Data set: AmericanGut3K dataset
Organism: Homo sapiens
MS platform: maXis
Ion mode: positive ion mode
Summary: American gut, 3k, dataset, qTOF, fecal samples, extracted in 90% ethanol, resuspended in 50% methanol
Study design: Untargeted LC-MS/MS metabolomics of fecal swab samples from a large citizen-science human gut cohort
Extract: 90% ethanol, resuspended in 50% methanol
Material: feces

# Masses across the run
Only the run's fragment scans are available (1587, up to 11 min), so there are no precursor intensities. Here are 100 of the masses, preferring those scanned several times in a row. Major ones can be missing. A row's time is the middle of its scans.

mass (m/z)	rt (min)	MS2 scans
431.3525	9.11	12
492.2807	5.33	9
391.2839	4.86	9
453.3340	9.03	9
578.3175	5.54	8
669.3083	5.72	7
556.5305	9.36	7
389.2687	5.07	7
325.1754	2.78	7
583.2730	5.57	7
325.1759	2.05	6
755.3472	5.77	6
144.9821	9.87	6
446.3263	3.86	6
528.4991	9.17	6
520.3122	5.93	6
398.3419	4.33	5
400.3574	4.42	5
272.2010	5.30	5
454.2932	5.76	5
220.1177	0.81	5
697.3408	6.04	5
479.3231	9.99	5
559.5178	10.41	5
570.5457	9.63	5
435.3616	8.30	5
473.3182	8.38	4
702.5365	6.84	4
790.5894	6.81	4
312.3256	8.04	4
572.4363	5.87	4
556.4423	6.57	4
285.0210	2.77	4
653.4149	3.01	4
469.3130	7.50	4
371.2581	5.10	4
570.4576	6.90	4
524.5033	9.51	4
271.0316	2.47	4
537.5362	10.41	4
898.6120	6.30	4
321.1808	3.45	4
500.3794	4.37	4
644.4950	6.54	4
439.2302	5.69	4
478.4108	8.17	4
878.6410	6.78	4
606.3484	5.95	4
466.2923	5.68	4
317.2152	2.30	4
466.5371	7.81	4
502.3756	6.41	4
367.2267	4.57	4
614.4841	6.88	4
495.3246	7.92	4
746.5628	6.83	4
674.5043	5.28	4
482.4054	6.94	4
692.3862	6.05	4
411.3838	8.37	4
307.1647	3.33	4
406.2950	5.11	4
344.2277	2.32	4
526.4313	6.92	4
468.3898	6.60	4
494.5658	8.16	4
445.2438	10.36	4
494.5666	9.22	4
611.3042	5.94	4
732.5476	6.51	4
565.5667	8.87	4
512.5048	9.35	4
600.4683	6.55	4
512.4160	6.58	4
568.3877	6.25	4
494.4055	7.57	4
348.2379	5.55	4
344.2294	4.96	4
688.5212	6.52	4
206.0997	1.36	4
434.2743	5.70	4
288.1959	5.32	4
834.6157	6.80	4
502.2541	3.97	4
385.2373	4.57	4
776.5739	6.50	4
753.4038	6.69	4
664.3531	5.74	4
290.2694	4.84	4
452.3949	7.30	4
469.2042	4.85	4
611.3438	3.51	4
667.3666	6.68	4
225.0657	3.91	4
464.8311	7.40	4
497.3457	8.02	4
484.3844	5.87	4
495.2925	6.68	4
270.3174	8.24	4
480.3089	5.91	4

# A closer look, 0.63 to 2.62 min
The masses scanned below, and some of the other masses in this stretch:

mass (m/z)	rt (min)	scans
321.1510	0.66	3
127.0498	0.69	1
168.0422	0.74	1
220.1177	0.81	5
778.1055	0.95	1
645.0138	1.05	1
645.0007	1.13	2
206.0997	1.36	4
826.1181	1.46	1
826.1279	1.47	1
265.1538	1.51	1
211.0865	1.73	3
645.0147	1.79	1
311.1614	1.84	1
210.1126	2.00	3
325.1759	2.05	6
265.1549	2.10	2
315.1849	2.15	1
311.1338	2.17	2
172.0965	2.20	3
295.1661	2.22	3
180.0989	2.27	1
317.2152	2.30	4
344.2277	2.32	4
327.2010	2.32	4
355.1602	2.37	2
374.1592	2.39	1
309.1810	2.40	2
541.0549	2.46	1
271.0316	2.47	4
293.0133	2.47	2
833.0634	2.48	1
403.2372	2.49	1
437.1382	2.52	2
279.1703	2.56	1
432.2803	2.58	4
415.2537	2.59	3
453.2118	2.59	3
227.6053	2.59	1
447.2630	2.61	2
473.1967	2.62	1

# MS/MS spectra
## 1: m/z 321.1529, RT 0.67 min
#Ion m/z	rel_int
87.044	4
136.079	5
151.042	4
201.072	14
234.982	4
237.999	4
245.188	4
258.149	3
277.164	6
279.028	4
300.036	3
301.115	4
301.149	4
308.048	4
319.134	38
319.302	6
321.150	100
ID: Precursor loses CO2 to 277.164. Low-mass fragments fit 87.044 C4H7O2+. Candidate ion formulas, none certain: C18H25O3S+, score 0.09.

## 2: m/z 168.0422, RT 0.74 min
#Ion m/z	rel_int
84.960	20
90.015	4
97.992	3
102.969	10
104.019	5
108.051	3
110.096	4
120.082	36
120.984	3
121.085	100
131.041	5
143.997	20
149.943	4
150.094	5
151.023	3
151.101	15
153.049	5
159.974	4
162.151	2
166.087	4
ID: Unknown.

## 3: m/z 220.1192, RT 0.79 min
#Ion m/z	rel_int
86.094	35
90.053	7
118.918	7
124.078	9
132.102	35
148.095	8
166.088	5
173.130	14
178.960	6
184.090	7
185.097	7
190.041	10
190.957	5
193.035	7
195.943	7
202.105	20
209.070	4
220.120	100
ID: Precursor loses 3 H2O to 166.088. Low-mass fragments fit 132.102 C6H14NO2+.

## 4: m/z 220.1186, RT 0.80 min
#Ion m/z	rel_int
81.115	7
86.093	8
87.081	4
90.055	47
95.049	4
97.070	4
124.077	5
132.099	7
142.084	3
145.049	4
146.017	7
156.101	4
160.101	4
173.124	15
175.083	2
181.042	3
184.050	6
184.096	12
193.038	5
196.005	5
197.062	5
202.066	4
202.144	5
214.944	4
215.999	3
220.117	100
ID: Tentatively pantothenic acid, CC(C)(CO)C(O)C(=O)NCCC(=O)O (C9H17NO5, [M+H]+).

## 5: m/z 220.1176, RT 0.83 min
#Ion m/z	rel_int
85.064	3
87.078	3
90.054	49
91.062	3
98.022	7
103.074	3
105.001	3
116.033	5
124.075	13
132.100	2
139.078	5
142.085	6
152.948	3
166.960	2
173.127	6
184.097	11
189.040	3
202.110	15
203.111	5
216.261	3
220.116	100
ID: [M+H]+ of C9H17NO5, probably pantothenic acid, CC(C)(CO)C(O)C(=O)NCCC(=O)O. Likely class: Organooxygen compounds. This scan alone may not settle the call.
Peaks: 220.116 = precursor; 184.097 = C9H14NO3+ (2 H2O lost); 124.075 = C7H10NO+; 103.074 = C5H11O2+ (*C(O)C(C)(C)CO); 90.054 = C3H8NO2+ (C6H10O3 lost); 85.064 = C5H9O+ (C4H9NO4 lost)
Ranked candidates for C9H17NO5 [M+H]+: pantothenic acid, CC(C)(CO)C(O)C(=O)NCCC(=O)O: 0.87; something else: 0.13

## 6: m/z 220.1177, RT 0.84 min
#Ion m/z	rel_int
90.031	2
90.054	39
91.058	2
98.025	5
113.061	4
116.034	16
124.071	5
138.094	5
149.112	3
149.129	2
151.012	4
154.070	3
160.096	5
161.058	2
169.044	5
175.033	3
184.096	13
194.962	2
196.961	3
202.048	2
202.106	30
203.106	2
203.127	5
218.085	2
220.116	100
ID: [M+H]+ of C9H17NO5, probably pantothenic acid, CC(C)(CO)C(O)C(=O)NCCC(=O)O. Likely class: Organooxygen compounds. This scan alone may not settle the call.
Peaks: 220.116 = precursor; 202.106 = C9H16NO4+ (H2O lost); 184.096 = C9H14NO3+ (2 H2O lost); 160.096 = C7H14NO3+ (*CNC(=O)C(O)C(C)(C)CO); 116.034 = C4H6NO3+ (*C(=O)NCCC(=O)O); 90.054 = C3H8NO2+ (C6H10O3 lost)
Ranked candidates for C9H17NO5 [M+H]+: pantothenic acid, CC(C)(CO)C(O)C(=O)NCCC(=O)O: 0.87; something else: 0.13

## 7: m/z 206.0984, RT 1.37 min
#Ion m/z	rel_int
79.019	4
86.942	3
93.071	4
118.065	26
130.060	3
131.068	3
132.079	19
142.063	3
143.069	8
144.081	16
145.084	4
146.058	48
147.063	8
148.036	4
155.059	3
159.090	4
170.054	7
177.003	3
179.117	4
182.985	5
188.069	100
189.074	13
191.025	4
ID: Low-mass fragments fit 144.081 C10H10N+, 118.065 C8H8N+.

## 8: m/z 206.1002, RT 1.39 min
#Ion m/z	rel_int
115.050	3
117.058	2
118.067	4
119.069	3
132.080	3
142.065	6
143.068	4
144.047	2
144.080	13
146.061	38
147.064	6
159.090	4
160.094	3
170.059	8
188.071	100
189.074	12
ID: Low-mass fragments fit 144.080 C10H10N+.

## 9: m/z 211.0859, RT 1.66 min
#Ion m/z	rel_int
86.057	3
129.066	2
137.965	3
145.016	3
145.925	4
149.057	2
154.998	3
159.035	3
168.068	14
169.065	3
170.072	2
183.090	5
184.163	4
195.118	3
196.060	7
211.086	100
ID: C13H11N2O+; most likely C13H10N2O as [M+H]+. No structure assigned.

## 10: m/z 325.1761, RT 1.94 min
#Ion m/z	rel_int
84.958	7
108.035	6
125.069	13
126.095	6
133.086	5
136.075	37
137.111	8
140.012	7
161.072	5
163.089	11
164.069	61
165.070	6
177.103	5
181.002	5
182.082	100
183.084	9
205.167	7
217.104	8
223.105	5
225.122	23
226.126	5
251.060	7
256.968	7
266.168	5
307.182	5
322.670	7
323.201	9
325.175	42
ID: Best ion formula, uncertain: C16H25N2O5+.

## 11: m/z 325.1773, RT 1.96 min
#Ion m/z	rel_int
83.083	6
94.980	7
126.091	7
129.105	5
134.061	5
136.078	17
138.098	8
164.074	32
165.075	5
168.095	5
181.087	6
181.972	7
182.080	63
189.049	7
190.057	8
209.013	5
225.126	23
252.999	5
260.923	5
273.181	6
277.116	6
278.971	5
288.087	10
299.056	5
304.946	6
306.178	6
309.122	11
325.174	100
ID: Best ion formula, uncertain: C16H25N2O5+. This scan alone may not settle the call.

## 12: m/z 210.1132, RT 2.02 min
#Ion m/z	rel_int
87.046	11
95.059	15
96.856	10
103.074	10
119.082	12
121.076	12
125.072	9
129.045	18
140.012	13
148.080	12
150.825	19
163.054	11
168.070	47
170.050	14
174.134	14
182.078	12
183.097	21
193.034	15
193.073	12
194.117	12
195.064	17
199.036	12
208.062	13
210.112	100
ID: Best ion formula, uncertain: C11H16NO3+. This scan alone may not settle the call. Much of the strong signal is not assigned to this ion.

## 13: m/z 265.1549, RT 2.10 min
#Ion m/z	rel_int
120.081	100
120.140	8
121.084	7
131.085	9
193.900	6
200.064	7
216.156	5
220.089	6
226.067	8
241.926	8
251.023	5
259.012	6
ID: C14H21N2O3+; most likely C14H20N2O3 as [M+H]+. No structure assigned. Likely class: Carboxylic acids and derivatives.
Peaks: 131.085 = C10H11+ (C4H10N2O3 lost); 120.081 = C8H10N+ (C6H11NO3 lost)
Ranked candidates for C14H20N2O3 [M+H]+: Phenylalanylvaline, CC(C)C(NC(=O)C(N)Cc1ccccc1)C(=O)O: 0.29; something else: 0.71

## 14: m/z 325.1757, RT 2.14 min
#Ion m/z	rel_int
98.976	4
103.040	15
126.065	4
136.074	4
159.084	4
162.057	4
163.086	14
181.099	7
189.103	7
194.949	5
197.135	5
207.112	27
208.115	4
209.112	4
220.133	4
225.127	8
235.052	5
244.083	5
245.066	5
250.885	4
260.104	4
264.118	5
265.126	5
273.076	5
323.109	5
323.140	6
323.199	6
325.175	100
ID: Best ion formula, uncertain: C16H25N2O5+. This scan alone may not settle the call.

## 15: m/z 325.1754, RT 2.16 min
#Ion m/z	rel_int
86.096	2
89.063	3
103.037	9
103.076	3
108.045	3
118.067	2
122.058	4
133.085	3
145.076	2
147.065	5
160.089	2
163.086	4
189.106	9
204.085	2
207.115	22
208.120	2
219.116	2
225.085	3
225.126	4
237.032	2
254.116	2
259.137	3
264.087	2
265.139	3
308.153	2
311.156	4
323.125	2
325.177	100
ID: Best ion formula, uncertain: C16H25N2O5+. This scan alone may not settle the call.

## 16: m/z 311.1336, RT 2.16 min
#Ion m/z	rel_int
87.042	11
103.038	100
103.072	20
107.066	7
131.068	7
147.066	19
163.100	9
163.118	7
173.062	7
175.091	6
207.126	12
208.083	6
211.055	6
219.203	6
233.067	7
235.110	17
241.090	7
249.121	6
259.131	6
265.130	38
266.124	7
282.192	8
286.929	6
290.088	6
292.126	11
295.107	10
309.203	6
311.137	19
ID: Best ion formula, uncertain: C12H23O9+.
Peaks: 241.090 = C8H17O8+ (C4H6O lost); 147.066 = C6H11O4+ (C6H12O5 lost); 103.038 = C4H7O3+

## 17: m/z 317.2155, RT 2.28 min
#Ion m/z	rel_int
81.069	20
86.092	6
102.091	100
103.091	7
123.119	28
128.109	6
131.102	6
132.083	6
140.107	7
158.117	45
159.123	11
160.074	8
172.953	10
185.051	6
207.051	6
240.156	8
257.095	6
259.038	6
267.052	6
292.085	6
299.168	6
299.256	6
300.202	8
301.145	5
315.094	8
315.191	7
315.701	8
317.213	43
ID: Low-mass fragments fit 81.069 C6H9+.

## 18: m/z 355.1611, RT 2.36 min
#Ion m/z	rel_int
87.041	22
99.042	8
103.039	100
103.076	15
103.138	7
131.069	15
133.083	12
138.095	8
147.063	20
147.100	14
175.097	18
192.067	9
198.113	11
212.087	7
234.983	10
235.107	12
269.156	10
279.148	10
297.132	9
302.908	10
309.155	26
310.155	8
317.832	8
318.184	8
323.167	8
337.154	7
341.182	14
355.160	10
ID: Best ion formula, uncertain: C14H27O10+. This scan alone may not settle the call.
Peaks: 355.160 = precursor; 309.155 = C13H25O8+ (CH2O2 lost); 175.097 = C8H15O4+ (C6H12O6 lost); 147.100 = C7H15O3+; 103.076 = C5H11O2+; 103.039 = C4H7O3+
Ranked candidates for C14H26O10 [M+H]+: O=C(O)OCCCOCCOCCOCCOCCCOC(=O)O: 0.15; COCCOC(=O)OCCOC(C)COCCOC(=O)OCCO: 0.06; CC(O)COC(=O)OCCOC(C)COCCOC(=O)OCCO: 0.04; something else: 0.75

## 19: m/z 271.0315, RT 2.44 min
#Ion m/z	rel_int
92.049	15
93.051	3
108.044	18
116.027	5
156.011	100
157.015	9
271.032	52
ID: Neutral formula C9H10N4O2S2 ([M+H]+); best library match sulfamethizole, SMILES n1nc(C)sc1NS(=O)(=O)c1ccc(N)cc1. Stereochemistry is not determined. Belongs to Benzenoids / Benzene and substituted derivatives.
Peaks: 271.032 = precursor; 156.011 = C6H6NO2S+ (*S(=O)(=O)c1ccc(N)cc1); 116.027 = C3H6N3S+ (C6H5NO2S lost); 108.044 = C6H6NO+ (C3H5N3OS2 lost); 92.049 = C6H6N+ (*c1ccc(N)cc1)

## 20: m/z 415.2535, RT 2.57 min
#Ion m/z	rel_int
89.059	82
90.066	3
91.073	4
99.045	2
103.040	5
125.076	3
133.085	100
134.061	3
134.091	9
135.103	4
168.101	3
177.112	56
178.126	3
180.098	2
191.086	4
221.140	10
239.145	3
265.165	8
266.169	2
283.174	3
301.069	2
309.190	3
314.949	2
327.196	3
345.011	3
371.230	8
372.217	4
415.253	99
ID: [M+H]+ of C18H38O10. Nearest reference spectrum Nonaethylene glycol, OCCOCCOCCOCCOCCOCCOCCOCCOCCO; the fit is partial, so an isomer is as likely. Belongs to Organooxygen compounds.
Peaks: 415.253 = precursor; 309.190 = C14H29O7+ (C4H10O3 lost); 283.174 = C12H27O7+ (C6H12O3 lost); 265.165 = C12H25O6+ (C6H14O4 lost); 177.112 = C8H17O4+; 133.085 = C6H13O3+; 89.059 = C4H9O2+

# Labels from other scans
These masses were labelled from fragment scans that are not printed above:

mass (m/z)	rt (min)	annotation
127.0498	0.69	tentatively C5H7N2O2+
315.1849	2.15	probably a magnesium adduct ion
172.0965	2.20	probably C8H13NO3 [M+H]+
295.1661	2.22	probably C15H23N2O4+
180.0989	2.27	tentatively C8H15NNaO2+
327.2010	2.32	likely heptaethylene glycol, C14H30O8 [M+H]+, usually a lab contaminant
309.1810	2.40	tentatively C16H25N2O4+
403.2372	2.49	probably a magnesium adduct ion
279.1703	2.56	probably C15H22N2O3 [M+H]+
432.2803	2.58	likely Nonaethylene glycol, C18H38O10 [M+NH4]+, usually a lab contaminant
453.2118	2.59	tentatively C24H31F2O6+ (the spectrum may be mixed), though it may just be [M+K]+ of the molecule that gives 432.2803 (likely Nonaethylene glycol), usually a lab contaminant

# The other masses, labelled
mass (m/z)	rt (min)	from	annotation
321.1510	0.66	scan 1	unknown
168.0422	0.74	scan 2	unknown
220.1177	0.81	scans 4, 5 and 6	likely pantothenic acid, C9H17NO5 [M+H]+
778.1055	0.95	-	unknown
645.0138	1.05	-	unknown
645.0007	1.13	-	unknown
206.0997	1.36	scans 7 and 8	unknown
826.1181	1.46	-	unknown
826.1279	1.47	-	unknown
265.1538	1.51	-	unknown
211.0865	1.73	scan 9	probably C13H10N2O [M+H]+
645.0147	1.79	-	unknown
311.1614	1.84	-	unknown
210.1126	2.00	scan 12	tentatively C11H16NO3+ (the spectrum may be mixed)
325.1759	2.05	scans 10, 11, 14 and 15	tentatively C16H25N2O5+
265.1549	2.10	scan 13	probably C14H20N2O3 [M+H]+
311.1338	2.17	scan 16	tentatively C12H23O9+
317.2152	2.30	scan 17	unknown
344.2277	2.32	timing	probably [M+NH4]+ of the molecule that gives 327.2010 (likely heptaethylene glycol), usually a lab contaminant
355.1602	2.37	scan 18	tentatively C14H27O10+
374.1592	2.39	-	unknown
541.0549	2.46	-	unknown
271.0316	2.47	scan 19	putatively sulfamethizole, C9H10N4O2S2 [M+H]+, often an added standard
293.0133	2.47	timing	probably [M+Na]+ of the molecule that gives 271.0316 (putatively sulfamethizole), often an added standard
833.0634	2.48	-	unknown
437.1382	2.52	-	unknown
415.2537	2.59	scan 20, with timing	probably [M+H]+ of the molecule that gives 432.2803 (likely Nonaethylene glycol), usually a lab contaminant
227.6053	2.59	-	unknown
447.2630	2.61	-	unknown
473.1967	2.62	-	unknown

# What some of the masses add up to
- At 2.32 min, 2 masses probably come from one molecule, likely heptaethylene glycol (C14H30O8), usually a lab contaminant: 327.2010 [M+H]+ and 344.2277 [M+NH4]+.
- At 2.47 min, 2 masses probably come from one molecule, putatively sulfamethizole (C9H10N4O2S2), often an added standard: 271.0316 [M+H]+ and 293.0133 [M+Na]+.
- At 2.58 min, 2 masses probably come from one molecule, likely Nonaethylene glycol (C18H38O10), usually a lab contaminant: 432.2803 [M+NH4]+ and 415.2537 [M+H]+.